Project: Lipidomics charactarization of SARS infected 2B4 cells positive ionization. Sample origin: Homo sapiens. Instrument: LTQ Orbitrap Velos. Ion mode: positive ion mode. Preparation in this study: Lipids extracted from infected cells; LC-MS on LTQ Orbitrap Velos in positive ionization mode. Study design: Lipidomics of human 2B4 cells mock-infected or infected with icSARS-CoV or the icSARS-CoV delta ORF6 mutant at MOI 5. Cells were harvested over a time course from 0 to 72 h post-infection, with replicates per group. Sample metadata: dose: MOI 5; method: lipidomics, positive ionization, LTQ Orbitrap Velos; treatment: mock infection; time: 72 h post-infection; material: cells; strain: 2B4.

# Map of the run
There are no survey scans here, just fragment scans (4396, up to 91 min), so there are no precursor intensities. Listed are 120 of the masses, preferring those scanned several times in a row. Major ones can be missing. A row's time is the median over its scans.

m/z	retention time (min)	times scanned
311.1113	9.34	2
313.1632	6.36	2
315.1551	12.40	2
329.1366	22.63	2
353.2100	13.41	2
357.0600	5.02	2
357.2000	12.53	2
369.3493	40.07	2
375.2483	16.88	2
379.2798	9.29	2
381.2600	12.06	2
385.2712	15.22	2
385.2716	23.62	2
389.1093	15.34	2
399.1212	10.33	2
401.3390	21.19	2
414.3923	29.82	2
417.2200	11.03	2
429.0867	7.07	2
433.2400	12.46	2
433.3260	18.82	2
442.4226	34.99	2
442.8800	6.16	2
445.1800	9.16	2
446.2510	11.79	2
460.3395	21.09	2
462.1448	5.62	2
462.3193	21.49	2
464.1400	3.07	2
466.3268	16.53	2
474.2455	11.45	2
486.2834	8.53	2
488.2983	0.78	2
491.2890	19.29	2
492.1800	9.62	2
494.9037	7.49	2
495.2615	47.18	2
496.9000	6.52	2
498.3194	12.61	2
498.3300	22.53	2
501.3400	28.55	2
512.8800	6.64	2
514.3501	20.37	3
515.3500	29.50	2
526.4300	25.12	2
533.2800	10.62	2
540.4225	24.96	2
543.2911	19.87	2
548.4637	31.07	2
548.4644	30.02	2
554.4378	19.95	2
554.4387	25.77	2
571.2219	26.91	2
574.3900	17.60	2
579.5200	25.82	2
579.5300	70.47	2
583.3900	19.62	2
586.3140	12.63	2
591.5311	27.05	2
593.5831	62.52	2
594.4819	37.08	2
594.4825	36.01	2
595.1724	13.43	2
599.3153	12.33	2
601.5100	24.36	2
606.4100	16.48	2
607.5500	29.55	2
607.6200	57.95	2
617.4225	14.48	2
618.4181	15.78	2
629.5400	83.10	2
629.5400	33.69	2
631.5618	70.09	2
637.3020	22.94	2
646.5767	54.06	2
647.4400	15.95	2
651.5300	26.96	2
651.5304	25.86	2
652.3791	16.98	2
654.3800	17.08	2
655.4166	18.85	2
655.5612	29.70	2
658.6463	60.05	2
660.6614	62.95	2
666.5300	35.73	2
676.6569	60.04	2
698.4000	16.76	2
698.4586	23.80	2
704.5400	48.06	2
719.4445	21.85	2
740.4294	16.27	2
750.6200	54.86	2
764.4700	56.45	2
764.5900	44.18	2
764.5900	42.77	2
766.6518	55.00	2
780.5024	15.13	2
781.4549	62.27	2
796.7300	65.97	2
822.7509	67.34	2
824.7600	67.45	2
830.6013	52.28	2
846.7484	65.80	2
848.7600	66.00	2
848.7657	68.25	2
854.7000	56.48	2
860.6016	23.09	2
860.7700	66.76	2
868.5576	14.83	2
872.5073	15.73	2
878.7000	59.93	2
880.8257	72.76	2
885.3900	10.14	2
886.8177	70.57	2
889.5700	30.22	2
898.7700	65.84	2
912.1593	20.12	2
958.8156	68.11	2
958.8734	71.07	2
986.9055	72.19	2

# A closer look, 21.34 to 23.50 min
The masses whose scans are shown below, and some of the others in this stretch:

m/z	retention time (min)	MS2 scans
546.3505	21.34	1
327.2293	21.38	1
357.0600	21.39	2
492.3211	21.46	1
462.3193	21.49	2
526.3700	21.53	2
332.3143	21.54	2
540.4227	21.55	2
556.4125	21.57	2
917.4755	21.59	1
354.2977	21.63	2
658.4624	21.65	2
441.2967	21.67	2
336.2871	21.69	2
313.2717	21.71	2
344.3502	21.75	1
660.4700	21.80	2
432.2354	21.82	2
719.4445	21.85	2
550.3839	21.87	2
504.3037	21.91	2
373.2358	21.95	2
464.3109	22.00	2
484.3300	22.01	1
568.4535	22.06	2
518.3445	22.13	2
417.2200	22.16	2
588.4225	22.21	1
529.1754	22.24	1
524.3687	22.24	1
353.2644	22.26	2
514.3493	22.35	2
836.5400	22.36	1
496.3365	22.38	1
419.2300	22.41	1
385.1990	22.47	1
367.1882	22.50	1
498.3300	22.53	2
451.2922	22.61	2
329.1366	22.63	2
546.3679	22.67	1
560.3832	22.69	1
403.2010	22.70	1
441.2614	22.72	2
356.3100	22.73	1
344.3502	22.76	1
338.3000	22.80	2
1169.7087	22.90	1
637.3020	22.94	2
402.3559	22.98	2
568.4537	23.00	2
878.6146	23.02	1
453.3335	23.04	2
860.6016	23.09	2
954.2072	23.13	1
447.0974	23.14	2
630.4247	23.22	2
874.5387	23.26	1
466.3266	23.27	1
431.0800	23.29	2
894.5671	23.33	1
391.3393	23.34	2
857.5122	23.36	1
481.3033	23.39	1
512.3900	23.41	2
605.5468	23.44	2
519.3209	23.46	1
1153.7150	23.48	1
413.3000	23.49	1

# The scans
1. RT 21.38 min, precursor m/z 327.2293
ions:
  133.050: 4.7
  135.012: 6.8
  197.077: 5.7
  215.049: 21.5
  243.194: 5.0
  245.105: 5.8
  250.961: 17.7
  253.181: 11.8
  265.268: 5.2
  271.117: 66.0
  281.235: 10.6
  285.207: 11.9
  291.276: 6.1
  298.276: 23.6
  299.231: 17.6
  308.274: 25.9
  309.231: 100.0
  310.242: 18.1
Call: Ion formula C22H31O2+; adduct and structure open. This scan alone may not settle the call. Much of the strong signal is not assigned to this ion.

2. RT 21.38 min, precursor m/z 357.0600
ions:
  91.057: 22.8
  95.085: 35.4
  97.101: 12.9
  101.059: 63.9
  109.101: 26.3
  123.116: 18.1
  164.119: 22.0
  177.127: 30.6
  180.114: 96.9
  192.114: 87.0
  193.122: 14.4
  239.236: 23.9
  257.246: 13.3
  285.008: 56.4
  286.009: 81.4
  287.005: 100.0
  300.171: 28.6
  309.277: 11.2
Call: Low-mass fragments fit 123.116 C9H15+, 109.101 C8H13+, 101.059 C5H9O2+, 97.101 C7H13+, 95.085 C7H11+. Formula: undetermined. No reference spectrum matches.

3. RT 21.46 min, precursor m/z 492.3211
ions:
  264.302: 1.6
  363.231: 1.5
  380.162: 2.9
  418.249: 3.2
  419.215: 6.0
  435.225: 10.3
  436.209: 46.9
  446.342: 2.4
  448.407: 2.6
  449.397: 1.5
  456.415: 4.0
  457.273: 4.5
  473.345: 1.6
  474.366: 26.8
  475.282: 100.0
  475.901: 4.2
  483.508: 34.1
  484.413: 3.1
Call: Ion formula C28H47NO4P+; adduct and structure open. This ion alone may not settle the call. Much of the strong signal is not assigned to this ion.

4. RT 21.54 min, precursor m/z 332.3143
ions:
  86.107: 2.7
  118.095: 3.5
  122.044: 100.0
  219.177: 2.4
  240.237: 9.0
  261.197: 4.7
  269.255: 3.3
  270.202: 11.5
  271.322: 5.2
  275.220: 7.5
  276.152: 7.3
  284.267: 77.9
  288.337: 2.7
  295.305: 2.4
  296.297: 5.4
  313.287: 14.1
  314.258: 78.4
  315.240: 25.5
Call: Ion formula C19H42NO3+; adduct and structure open. This scan alone may not settle the call. Much of the strong signal is not assigned to this ion.

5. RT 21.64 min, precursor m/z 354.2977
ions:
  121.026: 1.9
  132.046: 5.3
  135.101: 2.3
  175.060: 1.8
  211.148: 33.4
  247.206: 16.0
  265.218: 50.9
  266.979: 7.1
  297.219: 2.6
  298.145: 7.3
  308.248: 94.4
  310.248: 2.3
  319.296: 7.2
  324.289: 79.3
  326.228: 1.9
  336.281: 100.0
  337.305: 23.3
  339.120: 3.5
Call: Ion formula probably C21H40NO3+. This scan alone may not settle the call. Much of the strong signal is not assigned to this ion.

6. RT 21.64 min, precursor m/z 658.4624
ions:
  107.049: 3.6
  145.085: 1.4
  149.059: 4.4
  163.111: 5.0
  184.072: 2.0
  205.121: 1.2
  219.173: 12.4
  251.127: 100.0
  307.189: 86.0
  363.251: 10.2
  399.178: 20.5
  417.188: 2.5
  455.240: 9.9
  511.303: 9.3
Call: C39H64NO7+; most likely C39H60O7 as [M+NH4]+. No structure assigned. Confidence 0.91. Likely class: Benzene and substituted derivatives.
Peak formulas, by exact mass: 149.059 C9H9O2+; 163.111 C11H15O+; 219.173 C15H23O+; 251.127 C14H19O4+; 307.189 C18H27O4+; 363.251 C22H35O4+
Chance of each structure for C39H60O7 [M+NH4]+: CC(CO)(COC(=O)CCc1cc(C(C)(C)C)c(O)c(C(C)(C)C)c1)COC(=O)CCc1cc(C(C)(C)C)c(O)c(C(C)(C)C)c1 (in silico), p=0.16; none of these, p=0.84

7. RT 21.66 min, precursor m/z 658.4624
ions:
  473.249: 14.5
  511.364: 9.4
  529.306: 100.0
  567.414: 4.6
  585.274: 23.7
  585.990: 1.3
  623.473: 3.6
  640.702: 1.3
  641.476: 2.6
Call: Ion formula C39H64NO7+; adduct and structure open. This scan alone may not settle the call.

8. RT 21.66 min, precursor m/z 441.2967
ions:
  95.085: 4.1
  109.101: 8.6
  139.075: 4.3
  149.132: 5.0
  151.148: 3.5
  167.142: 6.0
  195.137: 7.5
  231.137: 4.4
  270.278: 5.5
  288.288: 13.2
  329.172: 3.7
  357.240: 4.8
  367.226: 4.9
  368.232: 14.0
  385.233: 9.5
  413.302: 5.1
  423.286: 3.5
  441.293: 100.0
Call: Neutral losses: H2O to 423.286, CO to 413.302. Low-mass fragments fit 167.142 C11H19O+, 151.148 C11H19+, 149.132 C11H17+, 109.101 C8H13+, 95.085 C7H11+. Formula: undetermined. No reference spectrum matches.

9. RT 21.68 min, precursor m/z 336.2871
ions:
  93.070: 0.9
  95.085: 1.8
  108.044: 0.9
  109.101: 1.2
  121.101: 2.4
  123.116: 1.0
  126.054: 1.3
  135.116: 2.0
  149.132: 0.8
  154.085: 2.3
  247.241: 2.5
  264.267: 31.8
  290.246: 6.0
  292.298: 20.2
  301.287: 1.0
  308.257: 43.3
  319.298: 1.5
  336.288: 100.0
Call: C21H38NO2+; most likely C21H37NO2 as [M+H]+. No structure assigned. Confidence 0.78.
Peak formulas, by exact mass: 95.085 C7H11+; 121.101 C9H13+; 135.116 C10H15+; 154.085 C8H12NO2+; 247.241 C18H31+ (loss of C3H7NO2); 264.267 C18H34N+ (loss of C3H4O2); 290.246 C19H32NO+ (loss of C2H6O); 292.298 C20H38N+ (loss of CO2); 308.257 C19H34NO2+ (loss of C2H4); 336.288 C21H38NO2+ (precursor)
Chance of each structure for C21H37NO2 [M+H]+: ethyl 5-tetradecyl-1H-pyrrole-3-carboxylate, CCCCCCCCCCCCCCc1cc(C(=O)OCC)c[nH]1, p=0.28; ethyl 3-methyl-4-tridecyl-1H-pyrrole-2-carboxylate, CCCCCCCCCCCCCc1c[nH]c(C(=O)OCC)c1C, p=0.08; ethyl 5-tetradecyl-1H-pyrrole-2-carboxylate, CCCCCCCCCCCCCCc1ccc(C(=O)OCC)[nH]1, p=0.03; none of these, p=0.61

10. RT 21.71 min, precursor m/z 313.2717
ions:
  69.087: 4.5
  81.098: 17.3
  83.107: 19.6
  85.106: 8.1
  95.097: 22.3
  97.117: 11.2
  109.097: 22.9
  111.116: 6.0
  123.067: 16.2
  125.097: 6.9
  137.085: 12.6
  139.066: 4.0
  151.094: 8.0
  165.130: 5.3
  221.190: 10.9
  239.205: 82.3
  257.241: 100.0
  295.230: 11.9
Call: Ion formula probably C19H37O3+. This scan alone may not settle the call. Much of the strong signal is not assigned to this ion.

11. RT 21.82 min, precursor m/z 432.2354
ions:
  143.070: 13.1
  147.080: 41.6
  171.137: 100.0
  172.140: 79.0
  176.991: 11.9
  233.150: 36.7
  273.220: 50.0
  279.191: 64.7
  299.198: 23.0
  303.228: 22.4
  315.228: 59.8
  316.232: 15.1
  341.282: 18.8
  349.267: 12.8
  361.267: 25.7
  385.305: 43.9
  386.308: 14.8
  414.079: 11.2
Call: Low-mass fragments fit 171.137 C10H19O2+, 143.070 C7H11O3+. Formula: undetermined. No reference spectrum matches.

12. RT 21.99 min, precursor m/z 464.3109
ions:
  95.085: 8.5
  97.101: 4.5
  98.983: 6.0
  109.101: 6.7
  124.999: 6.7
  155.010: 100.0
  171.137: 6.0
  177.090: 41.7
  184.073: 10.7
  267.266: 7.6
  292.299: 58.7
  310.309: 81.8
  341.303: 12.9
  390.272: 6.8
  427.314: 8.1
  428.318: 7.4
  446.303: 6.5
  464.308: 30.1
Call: C23H47NO6P+; most likely C23H46NO6P as [M+H]+. No structure assigned. Confidence 0.74. Likely class: Glycerophospholipids.
Peak formulas, by exact mass: 95.085 C7H11+; 97.101 C7H13+; 98.983 H4O4P+; 109.101 C8H13+; 124.999 C2H6O4P+; 155.010 C3H8O5P+; 171.137 C10H19O2+; 177.090 C11H13O2+; 184.073 C5H15NO4P+; 267.266 C18H35O+; 292.299 C20H38N+; 310.309 C20H40NO+; 341.303 C21H41O3+; 446.303 C23H45NO5P+ (loss of H2O); 464.308 C23H47NO6P+ (precursor)

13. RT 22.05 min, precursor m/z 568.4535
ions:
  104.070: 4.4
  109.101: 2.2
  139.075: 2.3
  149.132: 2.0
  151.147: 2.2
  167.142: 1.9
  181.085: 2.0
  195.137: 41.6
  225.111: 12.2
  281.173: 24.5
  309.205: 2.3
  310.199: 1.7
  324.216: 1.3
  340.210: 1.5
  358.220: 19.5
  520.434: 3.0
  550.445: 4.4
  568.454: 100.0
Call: Ion formula probably C33H62NO6+. Confidence 0.54.
Peak formulas, by exact mass: 104.070 C4H10NO2+; 109.101 C8H13+; 139.075 C8H11O2+; 149.132 C11H17+; 151.147 C11H19+; 167.142 C11H19O+; 181.085 C10H13O3+; 195.137 C12H19O2+; 225.111 C12H17O4+; 281.173 C16H25O4+; 309.205 C18H29O4+; 358.220 C18H32NO6+; 520.434 C32H58NO4+ (loss of CH4O2); 550.445 C33H60NO5+ (loss of H2O); 568.454 C33H62NO6+ (precursor)

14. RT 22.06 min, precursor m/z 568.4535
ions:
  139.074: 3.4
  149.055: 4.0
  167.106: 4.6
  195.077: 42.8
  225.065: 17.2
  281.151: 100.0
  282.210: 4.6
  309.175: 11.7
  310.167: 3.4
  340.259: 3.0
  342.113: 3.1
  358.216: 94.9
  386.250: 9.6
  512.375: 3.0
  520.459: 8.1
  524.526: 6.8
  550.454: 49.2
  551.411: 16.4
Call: Ion formula probably C33H62NO6+. This scan alone may not settle the call.

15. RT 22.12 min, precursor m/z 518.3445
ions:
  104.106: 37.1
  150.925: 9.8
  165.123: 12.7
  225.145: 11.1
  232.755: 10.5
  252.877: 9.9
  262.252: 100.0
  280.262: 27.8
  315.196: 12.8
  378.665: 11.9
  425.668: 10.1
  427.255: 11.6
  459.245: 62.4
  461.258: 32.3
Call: Low-mass fragments fit 165.123 C6H17N2O3+, 104.106 C5H14NO+. Possible markers: 104.106 (choline). Formula: undetermined. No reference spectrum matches.

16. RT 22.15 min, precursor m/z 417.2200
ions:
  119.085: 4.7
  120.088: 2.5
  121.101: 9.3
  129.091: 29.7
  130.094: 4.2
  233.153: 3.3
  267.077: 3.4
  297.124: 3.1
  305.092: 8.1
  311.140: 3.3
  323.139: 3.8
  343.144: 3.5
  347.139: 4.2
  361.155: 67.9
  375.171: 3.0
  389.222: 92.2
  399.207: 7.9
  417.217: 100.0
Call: Low-mass fragments fit 129.091 C7H13O2+, 121.101 C9H13+, 119.085 C9H11+. Formula: undetermined. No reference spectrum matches.

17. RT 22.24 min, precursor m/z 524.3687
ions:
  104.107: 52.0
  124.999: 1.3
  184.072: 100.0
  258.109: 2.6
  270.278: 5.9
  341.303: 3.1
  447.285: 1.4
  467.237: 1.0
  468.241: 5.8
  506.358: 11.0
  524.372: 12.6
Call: Fragments are those of a lysophosphatidylcholine. Mass fits LPC 18:0, C26H54NO7P, as [M+H]+. Branching and the place of the chain on the backbone are not determined.
Peak formulas, by exact mass: 104.107 C5H14NO+; 184.072 C5H15NO4P+; 270.278 C17H36NO+; 506.358 C26H53NO6P+ (loss of H2O); 524.372 C26H55NO7P+ (precursor)

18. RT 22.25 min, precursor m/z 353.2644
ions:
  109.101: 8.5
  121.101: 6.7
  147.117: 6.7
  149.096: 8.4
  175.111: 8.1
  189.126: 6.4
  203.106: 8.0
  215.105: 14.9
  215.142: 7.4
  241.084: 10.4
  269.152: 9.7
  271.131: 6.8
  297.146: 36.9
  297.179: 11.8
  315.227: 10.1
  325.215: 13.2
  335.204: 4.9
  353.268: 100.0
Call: Low-mass fragments fit 147.117 C11H15+, 121.101 C9H13+, 109.101 C8H13+. Formula: undetermined. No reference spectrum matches.

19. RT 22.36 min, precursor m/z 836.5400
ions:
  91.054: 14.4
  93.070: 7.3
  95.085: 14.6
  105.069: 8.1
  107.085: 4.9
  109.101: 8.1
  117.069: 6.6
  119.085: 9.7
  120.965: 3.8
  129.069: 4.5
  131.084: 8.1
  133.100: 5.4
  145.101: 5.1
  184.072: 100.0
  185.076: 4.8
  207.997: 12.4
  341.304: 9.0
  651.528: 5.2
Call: C46H79NO10P+; most likely C46H78NO10P as [M+H]+. No structure assigned. Confidence 0.96. Likely class: Glycerophospholipids.
Peak formulas, by exact mass: 91.054 C7H7+; 93.070 C7H9+; 95.085 C7H11+; 105.069 C8H9+; 107.085 C8H11+; 109.101 C8H13+; 117.069 C9H9+; 119.085 C9H11+; 129.069 C10H9+; 131.084 C10H11+; 133.100 C10H13+; 145.101 C11H13+; 184.072 C5H15NO4P+; 341.304 C21H41O3+

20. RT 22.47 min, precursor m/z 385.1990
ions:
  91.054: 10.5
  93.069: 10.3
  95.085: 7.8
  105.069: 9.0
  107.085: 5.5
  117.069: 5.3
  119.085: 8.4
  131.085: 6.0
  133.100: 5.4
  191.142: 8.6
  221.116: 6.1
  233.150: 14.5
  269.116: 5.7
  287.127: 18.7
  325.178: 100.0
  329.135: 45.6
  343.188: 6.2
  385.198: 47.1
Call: Ion formula C23H29O5+; adduct and structure open. Confidence 0.99.
Peak formulas, by exact mass: 91.054 C7H7+; 93.069 C7H9+; 95.085 C7H11+; 105.069 C8H9+; 107.085 C8H11+; 117.069 C9H9+; 119.085 C9H11+; 131.085 C10H11+; 133.100 C10H13+; 191.142 C13H19O+; 221.116 C13H17O3+; 269.116 C17H17O3+; 287.127 C17H19O4+ (loss of C6H10O); 325.178 C21H25O3+ (loss of C2H4O2); 343.188 C21H27O4+ (loss of C2H2O); 385.198 C23H29O5+ (precursor)

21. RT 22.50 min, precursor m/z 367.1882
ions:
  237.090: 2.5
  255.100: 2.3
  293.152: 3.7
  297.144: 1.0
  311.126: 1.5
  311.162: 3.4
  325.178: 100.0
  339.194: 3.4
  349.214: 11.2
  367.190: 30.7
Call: Ion formula probably C23H27O4+. Confidence 0.79.
Peak formulas, by exact mass: 325.178 C21H25O3+ (loss of C2H2O); 367.190 C23H27O4+ (precursor)

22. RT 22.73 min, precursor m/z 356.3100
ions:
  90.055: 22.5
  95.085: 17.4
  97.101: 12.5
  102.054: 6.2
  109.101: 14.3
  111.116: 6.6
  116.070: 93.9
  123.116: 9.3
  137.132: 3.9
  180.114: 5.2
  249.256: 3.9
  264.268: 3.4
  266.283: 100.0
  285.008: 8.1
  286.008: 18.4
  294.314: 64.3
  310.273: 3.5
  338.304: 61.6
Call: Low-mass fragments fit 123.116 C9H15+, 116.070 C5H10NO2+, 111.116 C8H15+, 109.101 C8H13+, 102.054 C4H8NO2+, 97.101 C7H13+, 95.085 C7H11+, 90.055 C3H8NO2+. Formula: undetermined. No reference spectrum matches.

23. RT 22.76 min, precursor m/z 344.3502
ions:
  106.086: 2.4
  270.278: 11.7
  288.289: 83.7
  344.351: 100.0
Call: Ion formula C21H46NO2+; adduct and structure open. Confidence 0.97.
Peak formulas, by exact mass: 270.278 C17H36NO+ (loss of C4H10O); 288.289 C17H38NO2+ (loss of C4H8); 344.351 C21H46NO2+ (precursor)

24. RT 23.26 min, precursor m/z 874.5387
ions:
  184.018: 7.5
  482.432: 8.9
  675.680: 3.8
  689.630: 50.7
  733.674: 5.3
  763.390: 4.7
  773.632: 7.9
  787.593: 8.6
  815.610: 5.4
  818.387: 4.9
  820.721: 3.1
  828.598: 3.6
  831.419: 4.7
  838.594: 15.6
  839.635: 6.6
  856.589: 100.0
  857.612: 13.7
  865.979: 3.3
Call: Ion formula probably C45H81NO13P+. This ion alone may not settle the call. Much of the strong signal is not assigned to this ion.

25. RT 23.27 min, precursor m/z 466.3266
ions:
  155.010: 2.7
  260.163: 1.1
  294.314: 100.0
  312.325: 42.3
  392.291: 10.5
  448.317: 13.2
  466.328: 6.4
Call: C23H49NO6P+; most likely C23H48NO6P as [M+H]+. No structure assigned. Confidence 0.98. Likely class: Glycerophospholipids.
Peak formulas, by exact mass: 294.314 C20H40N+; 312.325 C20H42NO+; 392.291 C20H43NO4P+ (loss of C3H6O2); 448.317 C23H47NO5P+ (loss of H2O); 466.328 C23H49NO6P+ (precursor)

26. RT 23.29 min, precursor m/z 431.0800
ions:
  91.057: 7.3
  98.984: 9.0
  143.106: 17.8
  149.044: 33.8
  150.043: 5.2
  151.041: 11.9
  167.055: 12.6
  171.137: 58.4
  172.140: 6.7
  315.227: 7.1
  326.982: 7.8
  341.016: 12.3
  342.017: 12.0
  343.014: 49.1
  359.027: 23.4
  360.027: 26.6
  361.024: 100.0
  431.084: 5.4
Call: Low-mass fragments fit 171.137 C10H19O2+, 143.106 C8H15O2+. Formula: undetermined. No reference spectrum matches.

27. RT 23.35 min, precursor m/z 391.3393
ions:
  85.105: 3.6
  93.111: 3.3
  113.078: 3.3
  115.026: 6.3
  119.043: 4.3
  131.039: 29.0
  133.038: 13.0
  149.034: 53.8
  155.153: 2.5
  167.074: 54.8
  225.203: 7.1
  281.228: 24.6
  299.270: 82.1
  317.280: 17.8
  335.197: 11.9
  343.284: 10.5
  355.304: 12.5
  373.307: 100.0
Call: Ion formula C22H47O5+; adduct and structure open. This scan alone may not settle the call. Much of the strong signal is not assigned to this ion.

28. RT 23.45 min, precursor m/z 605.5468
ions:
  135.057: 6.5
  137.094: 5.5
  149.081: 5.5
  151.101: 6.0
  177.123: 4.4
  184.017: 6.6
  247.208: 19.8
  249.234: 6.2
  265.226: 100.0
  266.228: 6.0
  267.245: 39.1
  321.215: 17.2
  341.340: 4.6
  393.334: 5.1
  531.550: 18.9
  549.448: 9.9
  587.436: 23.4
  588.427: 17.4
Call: Ion formula C39H73O4+; adduct and structure open. This scan alone may not settle the call.

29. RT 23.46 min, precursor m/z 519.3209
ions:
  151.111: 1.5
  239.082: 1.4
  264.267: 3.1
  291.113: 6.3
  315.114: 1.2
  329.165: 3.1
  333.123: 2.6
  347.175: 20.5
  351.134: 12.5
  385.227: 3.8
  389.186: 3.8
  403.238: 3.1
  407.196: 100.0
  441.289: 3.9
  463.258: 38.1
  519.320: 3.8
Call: Neutral losses: C4H8 to 463.258. Ranked ion formulas (unconfirmed): C30H48O5P+ 0.48. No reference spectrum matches.

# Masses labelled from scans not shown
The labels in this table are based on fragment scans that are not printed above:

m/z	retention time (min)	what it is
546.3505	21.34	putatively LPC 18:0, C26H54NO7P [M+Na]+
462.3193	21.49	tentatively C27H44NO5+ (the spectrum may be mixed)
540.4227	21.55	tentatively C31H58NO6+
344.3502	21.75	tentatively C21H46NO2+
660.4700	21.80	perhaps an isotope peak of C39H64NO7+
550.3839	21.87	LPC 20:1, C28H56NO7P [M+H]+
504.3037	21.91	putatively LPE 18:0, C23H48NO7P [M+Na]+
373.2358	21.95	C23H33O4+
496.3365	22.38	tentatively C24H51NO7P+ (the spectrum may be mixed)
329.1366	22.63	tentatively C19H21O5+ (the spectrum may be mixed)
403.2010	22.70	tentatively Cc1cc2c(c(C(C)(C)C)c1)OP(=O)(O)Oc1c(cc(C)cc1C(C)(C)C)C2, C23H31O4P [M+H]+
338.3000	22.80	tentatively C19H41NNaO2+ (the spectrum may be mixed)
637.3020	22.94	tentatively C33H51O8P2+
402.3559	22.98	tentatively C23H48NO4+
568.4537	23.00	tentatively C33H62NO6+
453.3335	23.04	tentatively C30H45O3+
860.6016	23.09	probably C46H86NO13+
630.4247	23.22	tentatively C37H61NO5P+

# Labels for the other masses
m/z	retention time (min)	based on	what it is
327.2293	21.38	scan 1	probably C22H31O2+ (the spectrum may be mixed)
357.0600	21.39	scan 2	no label
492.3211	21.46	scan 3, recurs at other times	probably C28H47NO4P+ (the spectrum may be mixed) (perhaps background, or a peak's tail)
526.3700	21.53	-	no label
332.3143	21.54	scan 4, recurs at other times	probably C19H42NO3+ (the spectrum may be mixed) (perhaps background, or a peak's tail)
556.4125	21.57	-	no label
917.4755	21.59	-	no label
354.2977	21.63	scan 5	tentatively C21H40NO3+ (the spectrum may be mixed)
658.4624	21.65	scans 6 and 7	probably C39H60O7 [M+NH4]+
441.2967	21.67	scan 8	no label
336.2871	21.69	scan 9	probably C21H37NO2 [M+H]+
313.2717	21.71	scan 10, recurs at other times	tentatively C19H37O3+ (the spectrum may be mixed) (perhaps background, or a peak's tail)
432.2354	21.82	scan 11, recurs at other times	no label (perhaps background, or a peak's tail)
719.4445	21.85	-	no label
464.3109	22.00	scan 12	probably C23H46NO6P [M+H]+
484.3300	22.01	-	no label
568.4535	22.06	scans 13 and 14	tentatively C33H62NO6+
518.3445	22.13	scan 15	no label
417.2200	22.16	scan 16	no label
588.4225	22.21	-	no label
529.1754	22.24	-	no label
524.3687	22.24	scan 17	LPC 18:0, C26H54NO7P [M+H]+
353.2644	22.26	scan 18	no label
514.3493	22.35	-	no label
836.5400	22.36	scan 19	probably C46H78NO10P [M+H]+
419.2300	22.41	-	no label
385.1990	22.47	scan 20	C23H29O5+
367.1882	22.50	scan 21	tentatively C23H27O4+
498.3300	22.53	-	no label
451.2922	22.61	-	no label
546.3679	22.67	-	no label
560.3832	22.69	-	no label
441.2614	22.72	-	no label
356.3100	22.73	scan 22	no label
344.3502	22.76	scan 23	C21H46NO2+
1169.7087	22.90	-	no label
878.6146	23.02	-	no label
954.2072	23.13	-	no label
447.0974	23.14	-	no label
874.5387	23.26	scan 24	tentatively C45H81NO13P+ (the spectrum may be mixed)
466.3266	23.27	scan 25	probably C23H48NO6P [M+H]+
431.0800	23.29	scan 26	no label
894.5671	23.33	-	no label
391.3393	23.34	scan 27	probably C22H47O5+ (the spectrum may be mixed)
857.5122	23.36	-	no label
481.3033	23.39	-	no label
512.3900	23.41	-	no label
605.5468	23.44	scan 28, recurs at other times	probably C39H73O4+ (perhaps background, or a peak's tail)
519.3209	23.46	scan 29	no label
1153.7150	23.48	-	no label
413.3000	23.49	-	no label